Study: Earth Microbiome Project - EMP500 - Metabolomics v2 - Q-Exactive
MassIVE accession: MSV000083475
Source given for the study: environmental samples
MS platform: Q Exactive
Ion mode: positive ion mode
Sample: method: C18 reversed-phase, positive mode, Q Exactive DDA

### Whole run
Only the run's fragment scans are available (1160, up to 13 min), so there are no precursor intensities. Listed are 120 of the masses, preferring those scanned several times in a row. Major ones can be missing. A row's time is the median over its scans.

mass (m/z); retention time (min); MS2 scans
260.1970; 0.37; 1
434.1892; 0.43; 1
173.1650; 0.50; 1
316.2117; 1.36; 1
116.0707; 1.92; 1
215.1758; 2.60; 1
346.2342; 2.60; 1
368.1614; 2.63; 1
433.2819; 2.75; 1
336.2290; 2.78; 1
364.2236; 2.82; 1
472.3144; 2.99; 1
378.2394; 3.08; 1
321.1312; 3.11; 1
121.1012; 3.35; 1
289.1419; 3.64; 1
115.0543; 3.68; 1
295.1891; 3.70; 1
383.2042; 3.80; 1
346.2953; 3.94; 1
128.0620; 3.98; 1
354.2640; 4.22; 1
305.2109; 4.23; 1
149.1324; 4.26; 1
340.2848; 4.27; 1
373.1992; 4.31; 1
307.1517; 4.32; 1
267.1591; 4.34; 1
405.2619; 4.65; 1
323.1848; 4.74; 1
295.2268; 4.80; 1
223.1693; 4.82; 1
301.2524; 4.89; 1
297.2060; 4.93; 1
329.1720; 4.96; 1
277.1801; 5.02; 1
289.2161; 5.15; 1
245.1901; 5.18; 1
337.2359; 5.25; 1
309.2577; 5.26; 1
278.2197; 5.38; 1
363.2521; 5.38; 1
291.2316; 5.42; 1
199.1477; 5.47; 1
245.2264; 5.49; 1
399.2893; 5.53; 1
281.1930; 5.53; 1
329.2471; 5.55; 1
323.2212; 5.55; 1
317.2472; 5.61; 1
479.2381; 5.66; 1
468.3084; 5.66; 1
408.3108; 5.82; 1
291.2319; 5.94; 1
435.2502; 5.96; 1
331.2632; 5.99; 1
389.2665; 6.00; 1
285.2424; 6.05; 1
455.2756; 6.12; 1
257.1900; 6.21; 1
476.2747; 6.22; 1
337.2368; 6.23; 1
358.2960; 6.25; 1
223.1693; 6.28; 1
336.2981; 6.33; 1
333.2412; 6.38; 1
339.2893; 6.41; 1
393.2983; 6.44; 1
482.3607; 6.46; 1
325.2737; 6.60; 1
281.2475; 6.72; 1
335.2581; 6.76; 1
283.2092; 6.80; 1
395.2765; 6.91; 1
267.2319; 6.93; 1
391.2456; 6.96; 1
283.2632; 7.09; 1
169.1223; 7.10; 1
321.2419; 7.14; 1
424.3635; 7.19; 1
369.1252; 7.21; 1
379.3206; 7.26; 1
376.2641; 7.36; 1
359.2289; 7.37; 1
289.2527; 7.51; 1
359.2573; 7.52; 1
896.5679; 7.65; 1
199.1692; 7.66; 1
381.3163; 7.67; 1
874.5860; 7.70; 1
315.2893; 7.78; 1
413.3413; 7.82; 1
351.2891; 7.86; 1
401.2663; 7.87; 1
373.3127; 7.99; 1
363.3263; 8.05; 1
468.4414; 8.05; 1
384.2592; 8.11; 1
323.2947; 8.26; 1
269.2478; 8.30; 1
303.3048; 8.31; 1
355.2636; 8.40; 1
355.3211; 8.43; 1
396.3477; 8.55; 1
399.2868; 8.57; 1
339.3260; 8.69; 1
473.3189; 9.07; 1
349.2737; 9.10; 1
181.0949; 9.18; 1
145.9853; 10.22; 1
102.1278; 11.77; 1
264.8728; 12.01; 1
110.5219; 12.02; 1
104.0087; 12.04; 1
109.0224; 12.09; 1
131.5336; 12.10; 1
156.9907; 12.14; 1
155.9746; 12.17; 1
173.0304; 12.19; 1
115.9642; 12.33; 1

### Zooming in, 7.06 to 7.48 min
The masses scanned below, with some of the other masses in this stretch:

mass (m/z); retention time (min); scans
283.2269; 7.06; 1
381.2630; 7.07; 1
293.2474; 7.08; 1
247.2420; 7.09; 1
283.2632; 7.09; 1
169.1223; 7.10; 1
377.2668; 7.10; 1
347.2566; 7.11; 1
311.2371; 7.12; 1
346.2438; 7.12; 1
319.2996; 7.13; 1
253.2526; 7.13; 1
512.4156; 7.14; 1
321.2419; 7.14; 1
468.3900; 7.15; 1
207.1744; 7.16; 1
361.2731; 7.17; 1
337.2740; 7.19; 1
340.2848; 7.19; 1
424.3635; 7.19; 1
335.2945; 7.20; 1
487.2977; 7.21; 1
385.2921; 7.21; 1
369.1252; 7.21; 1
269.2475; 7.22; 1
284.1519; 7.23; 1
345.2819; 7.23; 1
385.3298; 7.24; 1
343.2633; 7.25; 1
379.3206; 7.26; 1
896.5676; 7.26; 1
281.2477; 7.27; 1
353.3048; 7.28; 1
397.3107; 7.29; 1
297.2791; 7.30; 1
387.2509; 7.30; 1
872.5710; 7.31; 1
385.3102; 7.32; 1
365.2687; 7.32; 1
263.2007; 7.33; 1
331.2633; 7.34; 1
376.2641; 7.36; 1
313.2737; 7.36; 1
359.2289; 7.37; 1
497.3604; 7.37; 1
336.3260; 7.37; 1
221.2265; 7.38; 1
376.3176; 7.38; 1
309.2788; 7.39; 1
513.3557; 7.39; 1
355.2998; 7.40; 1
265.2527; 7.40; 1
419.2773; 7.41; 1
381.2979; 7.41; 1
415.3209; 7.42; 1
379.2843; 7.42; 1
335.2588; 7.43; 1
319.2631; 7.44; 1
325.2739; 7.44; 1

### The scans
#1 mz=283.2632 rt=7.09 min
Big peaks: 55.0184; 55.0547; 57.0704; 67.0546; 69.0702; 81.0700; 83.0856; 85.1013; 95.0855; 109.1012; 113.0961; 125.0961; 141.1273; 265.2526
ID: Likely formula C18H34O2 ([M+H]+, ion C18H35O2+). Estimated probability 0.79.
Assigned peaks: 55.0184 C3H3O+; 55.0547 C4H7+; 57.0704 C4H9+; 67.0546 C5H7+; 69.0702 C5H9+; 81.0700 C6H9+; 83.0856 C6H11+; 85.1013 C6H13+ loss of C12H22O2; 95.0855 C7H11+ loss of C11H24O2; 109.1012 C8H13+ loss of C10H22O2; 113.0961 C7H13O+ loss of C11H22O; 125.0961 C8H13O+ loss of C10H22O; 141.1273 C9H17O+ loss of C9H18O; 265.2526 C18H33O+ loss of H2O

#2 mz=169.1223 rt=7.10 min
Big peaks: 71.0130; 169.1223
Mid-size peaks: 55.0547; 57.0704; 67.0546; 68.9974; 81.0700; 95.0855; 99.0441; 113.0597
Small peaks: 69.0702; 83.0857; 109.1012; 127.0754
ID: Composition C10H17O2+; not identified further. Estimated probability 1.00.
Assigned peaks: 55.0547 C4H7+ loss of C6H10O2; 57.0704 C4H9+ loss of C6H8O2; 67.0546 C5H7+ loss of C5H10O2; 68.9974 C3HO2+ loss of C7H16; 69.0702 C5H9+ loss of C5H8O2; 71.0130 C3H3O2+ loss of C7H14; 81.0700 C6H9+ loss of C4H8O2; 83.0857 C6H11+ loss of C4H6O2; 95.0855 C7H11+ loss of C3H6O2; 99.0441 C5H7O2+ loss of C5H10; 109.1012 C8H13+ loss of C2H4O2; 113.0597 C6H9O2+ loss of C4H8; 127.0754 C7H11O2+ loss of C3H6; 169.1223 C10H17O2+ precursor

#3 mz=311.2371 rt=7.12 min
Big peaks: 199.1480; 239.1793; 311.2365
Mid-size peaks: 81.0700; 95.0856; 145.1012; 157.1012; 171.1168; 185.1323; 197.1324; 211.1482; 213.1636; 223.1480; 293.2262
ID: Composition C22H31O+; not identified further. Estimated probability 0.99.
Assigned peaks: 81.0700 C6H9+; 95.0856 C7H11+; 157.1012 C12H13+ loss of C10H18O; 171.1168 C13H15+ loss of C9H16O; 185.1323 C14H17+ loss of C8H14O; 197.1324 C15H17+ loss of C7H14O; 199.1480 C15H19+ loss of C7H12O; 211.1482 C16H19+ loss of C6H12O; 213.1636 C16H21+ loss of C6H10O; 223.1480 C17H19+ loss of C5H12O; 239.1793 C18H23+ loss of C4H8O; 293.2262 C22H29+ loss of H2O; 311.2365 C22H31O+ precursor

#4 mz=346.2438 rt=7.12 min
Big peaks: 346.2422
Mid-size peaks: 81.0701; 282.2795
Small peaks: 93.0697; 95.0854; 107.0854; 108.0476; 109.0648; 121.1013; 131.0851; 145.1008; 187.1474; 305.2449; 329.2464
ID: Small ions: 109.0648 C7H9O+, 107.0854 C8H11+, 95.0854 C7H11+, 93.0697 C7H9+, 81.0701 C6H9+.

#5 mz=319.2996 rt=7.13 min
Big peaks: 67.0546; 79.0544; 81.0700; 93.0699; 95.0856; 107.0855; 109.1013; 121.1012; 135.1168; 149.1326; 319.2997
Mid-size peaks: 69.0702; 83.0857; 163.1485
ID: Composition C22H39O+; not identified further. Estimated probability 1.00. Likely class: Fatty Acyls.
Assigned peaks: 67.0546 C5H7+; 69.0702 C5H9+; 79.0544 C6H7+; 81.0700 C6H9+; 83.0857 C6H11+; 93.0699 C7H9+; 95.0856 C7H11+; 107.0855 C8H11+; 109.1013 C8H13+; 163.1485 C12H19+ loss of C10H20O; 319.2997 C22H39O+ precursor

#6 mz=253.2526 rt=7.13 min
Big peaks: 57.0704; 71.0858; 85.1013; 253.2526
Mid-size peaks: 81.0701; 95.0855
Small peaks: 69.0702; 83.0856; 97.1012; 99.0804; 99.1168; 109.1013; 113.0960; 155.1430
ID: Composition C17H33O+; not identified further. Estimated probability 1.00. Likely class: Fatty Acyls.
Assigned peaks: 57.0704 C4H9+ loss of C13H24O; 69.0702 C5H9+ loss of C12H24O; 71.0858 C5H11+ loss of C12H22O; 81.0701 C6H9+ loss of C11H24O; 83.0856 C6H11+ loss of C11H22O; 85.1013 C6H13+ loss of C11H20O; 95.0855 C7H11+ loss of C10H22O; 97.1012 C7H13+ loss of C10H20O; 99.0804 C6H11O+ loss of C11H22; 99.1168 C7H15+ loss of C10H18O; 109.1013 C8H13+ loss of C9H20O; 113.0960 C7H13O+ loss of C10H20; 155.1430 C10H19O+ loss of C7H14; 253.2526 C17H33O+ precursor

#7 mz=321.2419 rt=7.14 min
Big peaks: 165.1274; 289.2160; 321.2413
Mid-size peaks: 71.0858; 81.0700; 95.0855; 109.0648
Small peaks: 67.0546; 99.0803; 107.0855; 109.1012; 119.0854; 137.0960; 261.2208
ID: Composition C20H33O3+; not identified further. Estimated probability 0.92.
Assigned peaks: 67.0546 C5H7+; 71.0858 C5H11+; 81.0700 C6H9+; 95.0855 C7H11+; 99.0803 C6H11O+; 107.0855 C8H11+; 109.0648 C7H9O+; 109.1012 C8H13+; 119.0854 C9H11+; 137.0960 C9H13O+ loss of C11H20O2; 165.1274 C11H17O+ loss of C9H16O2; 261.2208 C18H29O+ loss of C2H4O2; 289.2160 C19H29O2+ loss of CH4O; 321.2413 C20H33O3+ precursor
Possible structures (probability): methyl (E)-9-(3-methyl-5-pentylfuran-2-yl)non-8-enoate, CCCCCc1cc(C)c(C=CCCCCCCC(=O)OC)o1 as [M+H]+: 0.27; methyl 9-hydroxy-9-(3-methyl-5-pentylfuran-2-yl)nonanoate, CCCCCc1cc(C)c(C(O)CCCCCCCC(=O)OC)o1 as [M+H-H2O]+: 0.06; none of these: 0.67

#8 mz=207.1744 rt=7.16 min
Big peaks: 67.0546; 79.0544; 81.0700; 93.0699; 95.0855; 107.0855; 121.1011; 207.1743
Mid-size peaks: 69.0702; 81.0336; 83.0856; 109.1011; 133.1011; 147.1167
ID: Composition C14H23O+; not identified further. Estimated probability 1.00.
Assigned peaks: 67.0546 C5H7+ loss of C9H16O; 69.0702 C5H9+ loss of C9H14O; 79.0544 C6H7+ loss of C8H16O; 81.0336 C5H5O+ loss of C9H18; 81.0700 C6H9+ loss of C8H14O; 83.0856 C6H11+ loss of C8H12O; 93.0699 C7H9+ loss of C7H14O; 95.0855 C7H11+ loss of C7H12O; 107.0855 C8H11+ loss of C6H12O; 109.1011 C8H13+ loss of C6H10O; 207.1743 C14H23O+ precursor

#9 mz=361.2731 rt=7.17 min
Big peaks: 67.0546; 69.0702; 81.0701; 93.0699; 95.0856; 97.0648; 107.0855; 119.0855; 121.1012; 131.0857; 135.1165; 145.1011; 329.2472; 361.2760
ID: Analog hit: Androsterone | CC12CCC3C(CCC4CC(O)CCC43C)C1CCC2=O | [M+H-H2O]+ | delta +88.0524 | +C4H8O2. Ion formula C23H37O3+. Treat the relationship as a lead only.
Assigned peaks: 67.0546 C5H7+; 69.0702 C5H9+; 81.0701 C6H9+; 93.0699 C7H9+; 95.0856 C7H11+; 97.0648 C6H9O+; 107.0855 C8H11+; 119.0855 C9H11+; 361.2760 C23H37O3+ precursor

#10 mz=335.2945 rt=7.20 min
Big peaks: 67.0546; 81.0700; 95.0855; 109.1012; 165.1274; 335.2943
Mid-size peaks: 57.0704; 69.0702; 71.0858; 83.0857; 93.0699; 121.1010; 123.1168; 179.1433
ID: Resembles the [M+H-H2O]+ spectrum of FA 18:2;O (m/z 279.2319); the precursor differs by +C4H8. Ion formula C22H39O2+. Likely change: C4H8 more (longer chain). The formula is firmer than the structure.
Assigned peaks: 57.0704 C4H9+; 67.0546 C5H7+; 69.0702 C5H9+; 71.0858 C5H11+; 81.0700 C6H9+; 83.0857 C6H11+; 93.0699 C7H9+; 95.0855 C7H11+; 109.1012 C8H13+; 165.1274 C11H17O+ loss of C11H22O; 335.2943 C22H39O2+ precursor

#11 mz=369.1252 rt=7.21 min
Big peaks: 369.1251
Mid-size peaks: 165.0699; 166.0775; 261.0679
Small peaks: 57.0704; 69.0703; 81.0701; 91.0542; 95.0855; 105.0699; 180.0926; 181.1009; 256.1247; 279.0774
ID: Likely formula C21H21O4P ([M+H]+, ion C21H22O4P+). Estimated probability 0.97. Likely class: Organic phosphoric acids and derivatives.
Assigned peaks: 57.0704 C4H9+; 69.0703 C5H9+; 81.0701 C6H9+; 91.0542 C7H7+; 95.0855 C7H11+; 105.0699 C8H9+; 165.0699 C13H9+; 166.0775 C13H10+•; 180.0926 C14H12+•; 181.1009 C14H13+ loss of C7H9O4P; 256.1247 C20H16+•; 261.0679 C14H14O3P+ loss of C7H8O; 279.0774 C14H16O4P+ loss of C7H6; 369.1251 C21H22O4P+ precursor

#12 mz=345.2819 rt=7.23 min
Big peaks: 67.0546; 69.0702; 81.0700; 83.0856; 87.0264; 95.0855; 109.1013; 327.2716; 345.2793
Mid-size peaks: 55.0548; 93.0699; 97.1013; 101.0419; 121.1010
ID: C20H41O2S+ fits the precursor's mass; [M+H]+ of C20H40O2S. Structure not assigned.
Assigned peaks: 55.0548 C4H7+; 67.0546 C5H7+; 69.0702 C5H9+; 81.0700 C6H9+; 83.0856 C6H11+; 87.0264 C4H7S+; 93.0699 C7H9+; 95.0855 C7H11+; 97.1013 C7H13+; 101.0419 C5H9S+; 109.1013 C8H13+; 327.2716 C20H39OS+ loss of H2O; 345.2793 C20H41O2S+ precursor

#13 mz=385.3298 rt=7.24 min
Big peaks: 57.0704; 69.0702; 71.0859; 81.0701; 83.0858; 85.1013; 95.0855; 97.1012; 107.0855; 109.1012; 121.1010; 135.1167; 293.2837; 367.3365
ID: Small ions: 109.1012 C8H13+, 107.0855 C8H11+, 97.1012 C7H13+, 95.0855 C7H11+, 85.1013 C6H13+, 83.0858 C6H11+, 81.0701 C6H9+, 71.0859 C5H11+, 69.0702 C5H9+.

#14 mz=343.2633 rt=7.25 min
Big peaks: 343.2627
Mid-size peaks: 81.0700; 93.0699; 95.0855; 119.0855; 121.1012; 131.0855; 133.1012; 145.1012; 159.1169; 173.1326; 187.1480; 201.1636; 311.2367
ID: Composition C23H35O2+; not identified further. Estimated probability 1.00.
Assigned peaks: 81.0700 C6H9+; 93.0699 C7H9+; 95.0855 C7H11+; 119.0855 C9H11+; 173.1326 C13H17+ loss of C10H18O2; 187.1480 C14H19+ loss of C9H16O2; 201.1636 C15H21+ loss of C8H14O2; 311.2367 C22H31O+ loss of CH4O; 343.2627 C23H35O2+ precursor

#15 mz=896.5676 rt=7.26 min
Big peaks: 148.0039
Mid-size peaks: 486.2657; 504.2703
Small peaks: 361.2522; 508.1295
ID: Likely formula C50H83NO9S ([M+Na]+, ion C50H83NNaO9S+). This ion alone may not settle the call. Estimated probability 0.72.
Assigned peaks: 361.2522 C26H33O+; 486.2657 C26H41NNaO4S+; 504.2703 C26H41NaO8+•

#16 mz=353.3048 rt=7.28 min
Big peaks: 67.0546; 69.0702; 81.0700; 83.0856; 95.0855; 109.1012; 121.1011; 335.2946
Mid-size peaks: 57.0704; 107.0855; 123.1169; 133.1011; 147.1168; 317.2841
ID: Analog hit: FA 18:2;O | [M+H]+ | delta +56.0626 | +C4H8. That gives C22H40O3 ([M+H]+). Likely change: C4H8 more (longer chain). The scaffold is a hypothesis.
Assigned peaks: 57.0704 C4H9+; 67.0546 C5H7+; 69.0702 C5H9+; 81.0700 C6H9+; 83.0856 C6H11+; 95.0855 C7H11+; 107.0855 C8H11+; 109.1012 C8H13+; 317.2841 C22H37O+ loss of 2 H2O; 335.2946 C22H39O2+ loss of H2O

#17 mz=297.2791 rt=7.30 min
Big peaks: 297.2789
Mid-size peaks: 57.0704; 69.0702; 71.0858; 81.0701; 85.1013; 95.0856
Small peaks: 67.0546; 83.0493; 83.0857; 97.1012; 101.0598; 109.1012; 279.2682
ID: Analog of FA 22:1; mass difference -42.0470, -C3H6. Formula C19H36O2, [M+H]+. Most simply C3H6 fewer (shorter chain), position undetermined. The formula is firmer than the structure.
Assigned peaks: 57.0704 C4H9+; 67.0546 C5H7+; 69.0702 C5H9+; 71.0858 C5H11+; 81.0701 C6H9+; 83.0493 C5H7O+; 83.0857 C6H11+; 85.1013 C6H13+; 95.0856 C7H11+; 97.1012 C7H13+; 109.1012 C8H13+ loss of C11H24O2; 279.2682 C19H35O+ loss of H2O; 297.2789 C19H37O2+ precursor

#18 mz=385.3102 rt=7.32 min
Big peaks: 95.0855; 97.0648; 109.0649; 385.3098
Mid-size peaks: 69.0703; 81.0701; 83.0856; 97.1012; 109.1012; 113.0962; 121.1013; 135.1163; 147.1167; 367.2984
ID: Likely formula C26H40O2 ([M+H]+, ion C26H41O2+). Estimated probability 0.96. Likely class: Steroids and steroid derivatives.
Assigned peaks: 69.0703 C5H9+; 81.0701 C6H9+; 83.0856 C6H11+; 95.0855 C7H11+; 97.0648 C6H9O+; 97.1012 C7H13+; 109.0649 C7H9O+; 109.1012 C8H13+; 113.0962 C7H13O+; 385.3098 C26H41O2+ precursor
Possible structures for C26H40O2 [M+H]+ (probability): CC(C=CC(C)(C)O)C1CCC2C3CCC4=CC(=O)CCC4(C)C3CCC12C: 0.10; none of these: 0.90

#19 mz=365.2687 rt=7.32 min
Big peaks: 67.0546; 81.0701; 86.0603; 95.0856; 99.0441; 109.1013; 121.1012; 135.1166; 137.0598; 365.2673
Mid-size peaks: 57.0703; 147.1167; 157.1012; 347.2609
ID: Composition C22H37O4+; not identified further. Estimated probability 0.99.
Assigned peaks: 57.0703 C4H9+; 67.0546 C5H7+; 81.0701 C6H9+; 95.0856 C7H11+; 99.0441 C5H7O2+; 109.1013 C8H13+; 137.0598 C8H9O2+; 157.1012 C12H13+; 365.2673 C22H37O4+ precursor
Possible structures for C22H36O4 [M+H]+ (probability): (4-hydroxy-3-methoxyphenyl)methyl tetradecanoate, CCCCCCCCCCCCCC(=O)OCc1ccc(O)c(OC)c1: 0.06; 16,16-dimethyl Prostaglandin A1, CCCCC(C)(C)C(O)C=CC1C=CC(=O)C1CCCCCCC(=O)O: 0.04; CC(=O)OCC1=CCCC2C1(C)CCC(C)C2(C)CCC(C)CC(=O)O: 0.04; none of these: 0.86

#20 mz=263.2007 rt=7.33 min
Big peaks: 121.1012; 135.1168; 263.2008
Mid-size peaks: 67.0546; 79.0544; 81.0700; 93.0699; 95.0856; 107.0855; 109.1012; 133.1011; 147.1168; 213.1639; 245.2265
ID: Composition C17H27O2+; not identified further. Estimated probability 1.00.
Assigned peaks: 67.0546 C5H7+ loss of C12H20O2; 79.0544 C6H7+ loss of C11H20O2; 81.0700 C6H9+ loss of C11H18O2; 93.0699 C7H9+ loss of C10H18O2; 95.0856 C7H11+ loss of C10H16O2; 107.0855 C8H11+ loss of C9H16O2; 109.1012 C8H13+ loss of C9H14O2; 213.1639 C16H21+; 263.2008 C17H27O2+ precursor

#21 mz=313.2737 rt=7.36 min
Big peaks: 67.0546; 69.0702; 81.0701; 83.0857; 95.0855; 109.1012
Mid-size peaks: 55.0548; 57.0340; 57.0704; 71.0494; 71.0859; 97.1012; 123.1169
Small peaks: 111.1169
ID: Likely formula C19H36O3 ([M+H]+, ion C19H37O3+). Estimated probability 0.79. Likely class: Fatty Acyls.
Assigned peaks: 55.0548 C4H7+; 57.0340 C3H5O+; 57.0704 C4H9+; 67.0546 C5H7+; 69.0702 C5H9+; 71.0494 C4H7O+; 71.0859 C5H11+; 81.0701 C6H9+; 83.0857 C6H11+; 95.0855 C7H11+; 97.1012 C7H13+; 109.1012 C8H13+; 111.1169 C8H15+

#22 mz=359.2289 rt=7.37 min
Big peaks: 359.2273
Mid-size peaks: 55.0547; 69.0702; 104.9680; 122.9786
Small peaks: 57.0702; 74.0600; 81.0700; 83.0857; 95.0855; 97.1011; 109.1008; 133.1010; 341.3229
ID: Ion formula probably C16H31N4O5+. The call may need more than this one scan. Estimated probability 0.64.
Assigned peaks: 55.0547 C4H7+; 57.0702 C4H9+; 69.0702 C5H9+; 74.0600 C3H8NO+; 81.0700 C6H9+; 83.0857 C6H11+; 95.0855 C7H11+; 97.1011 C7H13+; 109.1008 C8H13+; 359.2273 C16H31N4O5+ precursor

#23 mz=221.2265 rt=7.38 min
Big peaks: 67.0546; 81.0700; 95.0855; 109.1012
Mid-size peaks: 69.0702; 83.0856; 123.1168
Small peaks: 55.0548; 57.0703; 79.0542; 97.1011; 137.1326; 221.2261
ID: Composition C16H29+; not identified further. Estimated probability 1.00.
Assigned peaks: 55.0548 C4H7+ loss of C12H22; 67.0546 C5H7+ loss of C11H22; 69.0702 C5H9+ loss of C11H20; 81.0700 C6H9+ loss of C10H20; 83.0856 C6H11+ loss of C10H18; 95.0855 C7H11+ loss of C9H18; 97.1011 C7H13+ loss of C9H16; 109.1012 C8H13+ loss of C8H16; 221.2261 C16H29+ precursor

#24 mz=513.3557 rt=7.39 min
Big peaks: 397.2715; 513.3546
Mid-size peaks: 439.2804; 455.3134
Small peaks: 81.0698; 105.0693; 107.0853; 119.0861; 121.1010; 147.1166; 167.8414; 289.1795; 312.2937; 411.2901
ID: Ion formula probably C30H50NaO5+. Estimated probability 0.60.
Assigned peaks: 107.0853 C8H11+; 397.2715 C24H38NaO3+ loss of C6H12O2; 455.3134 C27H44NaO4+ loss of C3H6O; 513.3546 C30H50NaO5+ precursor

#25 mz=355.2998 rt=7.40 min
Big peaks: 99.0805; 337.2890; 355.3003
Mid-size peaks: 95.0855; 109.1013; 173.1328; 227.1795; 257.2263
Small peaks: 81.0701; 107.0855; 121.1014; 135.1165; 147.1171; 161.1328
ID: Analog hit: Lithocholic acid | CC(CCC(=O)O)C1CCC2C3CCC4CC(O)CCC4(C)C3CCC12C | [M+H-2H2O]+ | delta +14.0157 | +CH2. That gives C25H39O+. Most simply one more CH2 (methylated form or homolog), position undetermined. The formula is firmer than the structure.
Assigned peaks: 81.0701 C6H9+; 95.0855 C7H11+; 99.0805 C6H11O+; 107.0855 C8H11+; 109.1013 C8H13+; 161.1328 C12H17+ loss of C13H22O; 173.1328 C13H17+ loss of C12H22O; 227.1795 C17H23+ loss of C8H16O; 257.2263 C19H29+ loss of C6H10O; 337.2890 C25H37+ loss of H2O; 355.3003 C25H39O+ precursor

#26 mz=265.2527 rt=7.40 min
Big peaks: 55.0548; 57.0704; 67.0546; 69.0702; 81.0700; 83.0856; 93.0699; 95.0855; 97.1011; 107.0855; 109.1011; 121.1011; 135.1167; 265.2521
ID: [M+H-H2O]+ of FA 18:1, C18H34O2; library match, given at the level the spectrum supports. The chain is known only by its carbons and double bonds. Compound class: fatty acid.
Assigned peaks: 55.0548 C4H7+; 57.0704 C4H9+; 67.0546 C5H7+ loss of C13H26O; 69.0702 C5H9+ loss of C13H24O; 81.0700 C6H9+ loss of C12H24O; 83.0856 C6H11+ loss of C12H22O; 93.0699 C7H9+ loss of C11H24O; 95.0855 C7H11+ loss of C11H22O; 97.1011 C7H13+ loss of C11H20O; 107.0855 C8H11+ loss of C10H22O; 109.1011 C8H13+ loss of C10H20O; 265.2521 C18H33O+ precursor

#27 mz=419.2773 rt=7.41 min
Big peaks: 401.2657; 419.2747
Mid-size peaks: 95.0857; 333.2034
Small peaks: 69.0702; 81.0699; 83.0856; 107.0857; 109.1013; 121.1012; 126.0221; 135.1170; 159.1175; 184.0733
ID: Likely formula C23H40O5 ([M+Na]+, ion C23H40NaO5+). This scan alone may not settle the call. Estimated probability 0.79.
Assigned peaks: 69.0702 C5H9+; 81.0699 C6H9+; 83.0856 C6H11+; 95.0857 C7H11+; 107.0857 C8H11+; 109.1013 C8H13+; 333.2034 C18H30NaO4+ loss of C5H10O; 401.2657 C23H38NaO4+ loss of H2O; 419.2747 C23H40NaO5+ precursor

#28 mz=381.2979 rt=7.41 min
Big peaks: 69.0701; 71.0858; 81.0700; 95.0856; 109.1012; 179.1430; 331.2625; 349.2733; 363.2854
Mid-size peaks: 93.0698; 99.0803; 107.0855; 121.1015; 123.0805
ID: Small ions: 123.0805 C8H11O+, 109.1012 C8H13+, 107.0855 C8H11+, 99.0803 C6H11O+, 95.0856 C7H11+, 93.0698 C7H9+, 81.0700 C6H9+, 71.0858 C5H11+, 69.0701 C5H9+.

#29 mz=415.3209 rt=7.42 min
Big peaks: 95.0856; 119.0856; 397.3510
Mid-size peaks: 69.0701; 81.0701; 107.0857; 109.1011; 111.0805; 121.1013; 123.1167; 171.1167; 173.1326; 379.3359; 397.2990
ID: Composition C27H43O3+; not identified further. Estimated probability 0.99.
Assigned peaks: 69.0701 C5H9+; 81.0701 C6H9+; 95.0856 C7H11+; 107.0857 C8H11+; 109.1011 C8H13+; 111.0805 C7H11O+; 119.0856 C9H11+; 171.1167 C13H15+; 173.1326 C13H17+
Possible structures for C27H42O3 [M+H]+ (probability): Metenolone enanthate, CCCCCCC(=O)OC1CCC2C3CCC4CC(=O)C=C(C)C4(C)C3CCC12C: 0.15; CCCCCCC(=O)OC1CCC2C3C(C)CC4=CC(=O)CCC4C3C(C)CC12C: 0.12; CCCCCCC(=O)OC1CCC2C3CCC4=CC(=O)C(C)CC4(C)C3CCC12C: 0.09; none of these: 0.64

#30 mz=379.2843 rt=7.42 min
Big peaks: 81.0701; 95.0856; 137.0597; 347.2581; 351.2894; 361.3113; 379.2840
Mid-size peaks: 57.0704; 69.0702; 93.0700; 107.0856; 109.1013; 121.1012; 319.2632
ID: Composition C23H39O4+; not identified further. Estimated probability 0.99.
Assigned peaks: 57.0704 C4H9+; 69.0702 C5H9+; 81.0701 C6H9+; 93.0700 C7H9+; 95.0856 C7H11+; 107.0856 C8H11+; 109.1013 C8H13+; 137.0597 C8H9O2+; 319.2632 C21H35O2+ loss of C2H4O2; 347.2581 C22H35O3+ loss of CH4O; 351.2894 C22H39O3+ loss of CO; 379.2840 C23H39O4+ precursor

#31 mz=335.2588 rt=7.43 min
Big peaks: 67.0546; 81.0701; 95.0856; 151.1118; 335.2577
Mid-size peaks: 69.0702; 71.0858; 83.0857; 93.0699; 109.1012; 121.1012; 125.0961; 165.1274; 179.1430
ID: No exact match. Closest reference: FA 18:3 methyl ester ([M+H]+ 293.2475), shifted by +42.0106 (+C2H2O). Ion C21H35O3+, neutral C21H34O3. The formula is firmer than the structure.
Assigned peaks: 67.0546 C5H7+; 69.0702 C5H9+; 71.0858 C5H11+; 81.0701 C6H9+; 83.0857 C6H11+; 93.0699 C7H9+; 95.0856 C7H11+; 109.1012 C8H13+; 125.0961 C8H13O+; 151.1118 C10H15O+ loss of C11H20O2; 165.1274 C11H17O+ loss of C10H18O2; 179.1430 C12H19O+ loss of C9H16O2; 335.2577 C21H35O3+ precursor

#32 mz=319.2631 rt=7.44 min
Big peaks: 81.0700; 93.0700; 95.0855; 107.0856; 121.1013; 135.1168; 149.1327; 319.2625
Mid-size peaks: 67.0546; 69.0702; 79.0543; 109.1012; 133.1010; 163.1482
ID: Composition C21H35O2+; not identified further. Estimated probability 1.00.
Assigned peaks: 67.0546 C5H7+; 69.0702 C5H9+; 79.0543 C6H7+; 81.0700 C6H9+; 93.0700 C7H9+; 95.0855 C7H11+; 107.0856 C8H11+; 109.1012 C8H13+; 163.1482 C12H19+ loss of C9H16O2; 319.2625 C21H35O2+ precursor

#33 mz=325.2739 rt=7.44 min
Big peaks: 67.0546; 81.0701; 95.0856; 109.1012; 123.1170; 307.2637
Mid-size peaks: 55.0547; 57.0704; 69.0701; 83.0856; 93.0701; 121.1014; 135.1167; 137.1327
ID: Composition C20H37O3+; not identified further. Estimated probability 1.00.
Assigned peaks: 55.0547 C4H7+; 57.0704 C4H9+; 67.0546 C5H7+; 69.0701 C5H9+; 81.0701 C6H9+; 83.0856 C6H11+; 93.0701 C7H9+; 95.0856 C7H11+; 109.1012 C8H13+; 137.1327 C10H17+ loss of C10H20O3; 307.2637 C20H35O2+ loss of H2O

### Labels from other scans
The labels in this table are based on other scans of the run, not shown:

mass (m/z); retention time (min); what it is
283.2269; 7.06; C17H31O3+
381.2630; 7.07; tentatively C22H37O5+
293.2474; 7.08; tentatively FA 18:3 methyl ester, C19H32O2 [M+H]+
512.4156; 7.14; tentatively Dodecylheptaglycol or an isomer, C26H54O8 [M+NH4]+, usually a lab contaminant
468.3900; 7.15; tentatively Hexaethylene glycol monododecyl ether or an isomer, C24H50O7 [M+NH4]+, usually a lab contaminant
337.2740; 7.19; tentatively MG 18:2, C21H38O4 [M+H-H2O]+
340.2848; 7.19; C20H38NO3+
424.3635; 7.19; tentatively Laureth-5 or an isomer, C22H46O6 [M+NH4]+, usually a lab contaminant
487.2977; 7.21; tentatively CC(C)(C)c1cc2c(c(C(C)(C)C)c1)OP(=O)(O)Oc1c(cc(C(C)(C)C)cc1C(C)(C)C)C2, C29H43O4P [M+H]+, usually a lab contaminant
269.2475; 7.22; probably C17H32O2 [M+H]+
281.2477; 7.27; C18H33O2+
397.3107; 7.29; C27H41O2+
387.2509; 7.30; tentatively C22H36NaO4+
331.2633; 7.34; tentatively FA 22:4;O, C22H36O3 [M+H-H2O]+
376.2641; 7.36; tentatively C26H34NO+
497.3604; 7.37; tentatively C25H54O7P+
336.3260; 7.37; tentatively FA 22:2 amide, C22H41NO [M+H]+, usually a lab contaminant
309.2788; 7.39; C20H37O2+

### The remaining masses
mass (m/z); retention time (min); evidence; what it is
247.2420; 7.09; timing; probably [M+H-2H2O]+ of the molecule that gives 283.2632 (C18H34O2)
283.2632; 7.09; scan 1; probably C18H34O2 [M+H]+
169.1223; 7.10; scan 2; C10H17O2+
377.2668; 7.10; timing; probably [M+Na]+ of the molecule that gives 337.2740 (tentatively MG 18:2)
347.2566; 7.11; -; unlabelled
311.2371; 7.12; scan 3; C22H31O+
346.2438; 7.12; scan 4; unlabelled
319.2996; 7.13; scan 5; C22H39O+
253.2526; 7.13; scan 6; C17H33O+
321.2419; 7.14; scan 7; C20H33O3+
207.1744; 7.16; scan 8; C14H23O+
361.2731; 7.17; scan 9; C23H37O3+
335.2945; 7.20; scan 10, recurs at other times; C22H39O2+ (perhaps background, or a peak's tail)
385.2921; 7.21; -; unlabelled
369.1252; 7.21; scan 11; probably C21H21O4P [M+H]+
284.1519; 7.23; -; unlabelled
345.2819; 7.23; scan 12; probably C20H40O2S [M+H]+
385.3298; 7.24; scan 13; unlabelled
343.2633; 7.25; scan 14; C23H35O2+
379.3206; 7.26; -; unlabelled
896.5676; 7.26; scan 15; probably C50H83NO9S [M+Na]+
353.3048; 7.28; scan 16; probably C22H40O3 [M+H]+
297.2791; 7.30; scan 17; probably C19H36O2 [M+H]+
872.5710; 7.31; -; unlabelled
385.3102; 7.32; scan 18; probably C26H40O2 [M+H]+
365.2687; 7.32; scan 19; C22H37O4+
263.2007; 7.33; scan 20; C17H27O2+
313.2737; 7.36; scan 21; probably C19H36O3 [M+H]+
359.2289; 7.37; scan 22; tentatively C16H31N4O5+
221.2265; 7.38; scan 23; C16H29+
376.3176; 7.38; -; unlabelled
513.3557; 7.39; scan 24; tentatively C30H50NaO5+
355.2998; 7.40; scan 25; C25H39O+
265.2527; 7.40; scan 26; putatively FA 18:1, C18H34O2 [M+H-H2O]+
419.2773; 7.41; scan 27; probably C23H40O5 [M+Na]+
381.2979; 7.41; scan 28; unlabelled
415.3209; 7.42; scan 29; C27H43O3+
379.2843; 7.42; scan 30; C23H39O4+
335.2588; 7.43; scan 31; probably C21H34O3 [M+H]+
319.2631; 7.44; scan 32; C21H35O2+
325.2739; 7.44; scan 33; C20H37O3+

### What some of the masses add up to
- At 7.09 min, 2 masses probably come from one molecule, C18H34O2: 283.2632 [M+H]+ and 247.2420 [M+H-2H2O]+.
- At 7.19 min, 2 masses probably come from one molecule, tentatively MG 18:2 (C21H38O4): 337.2740 [M+H-H2O]+ and 377.2668 [M+Na]+.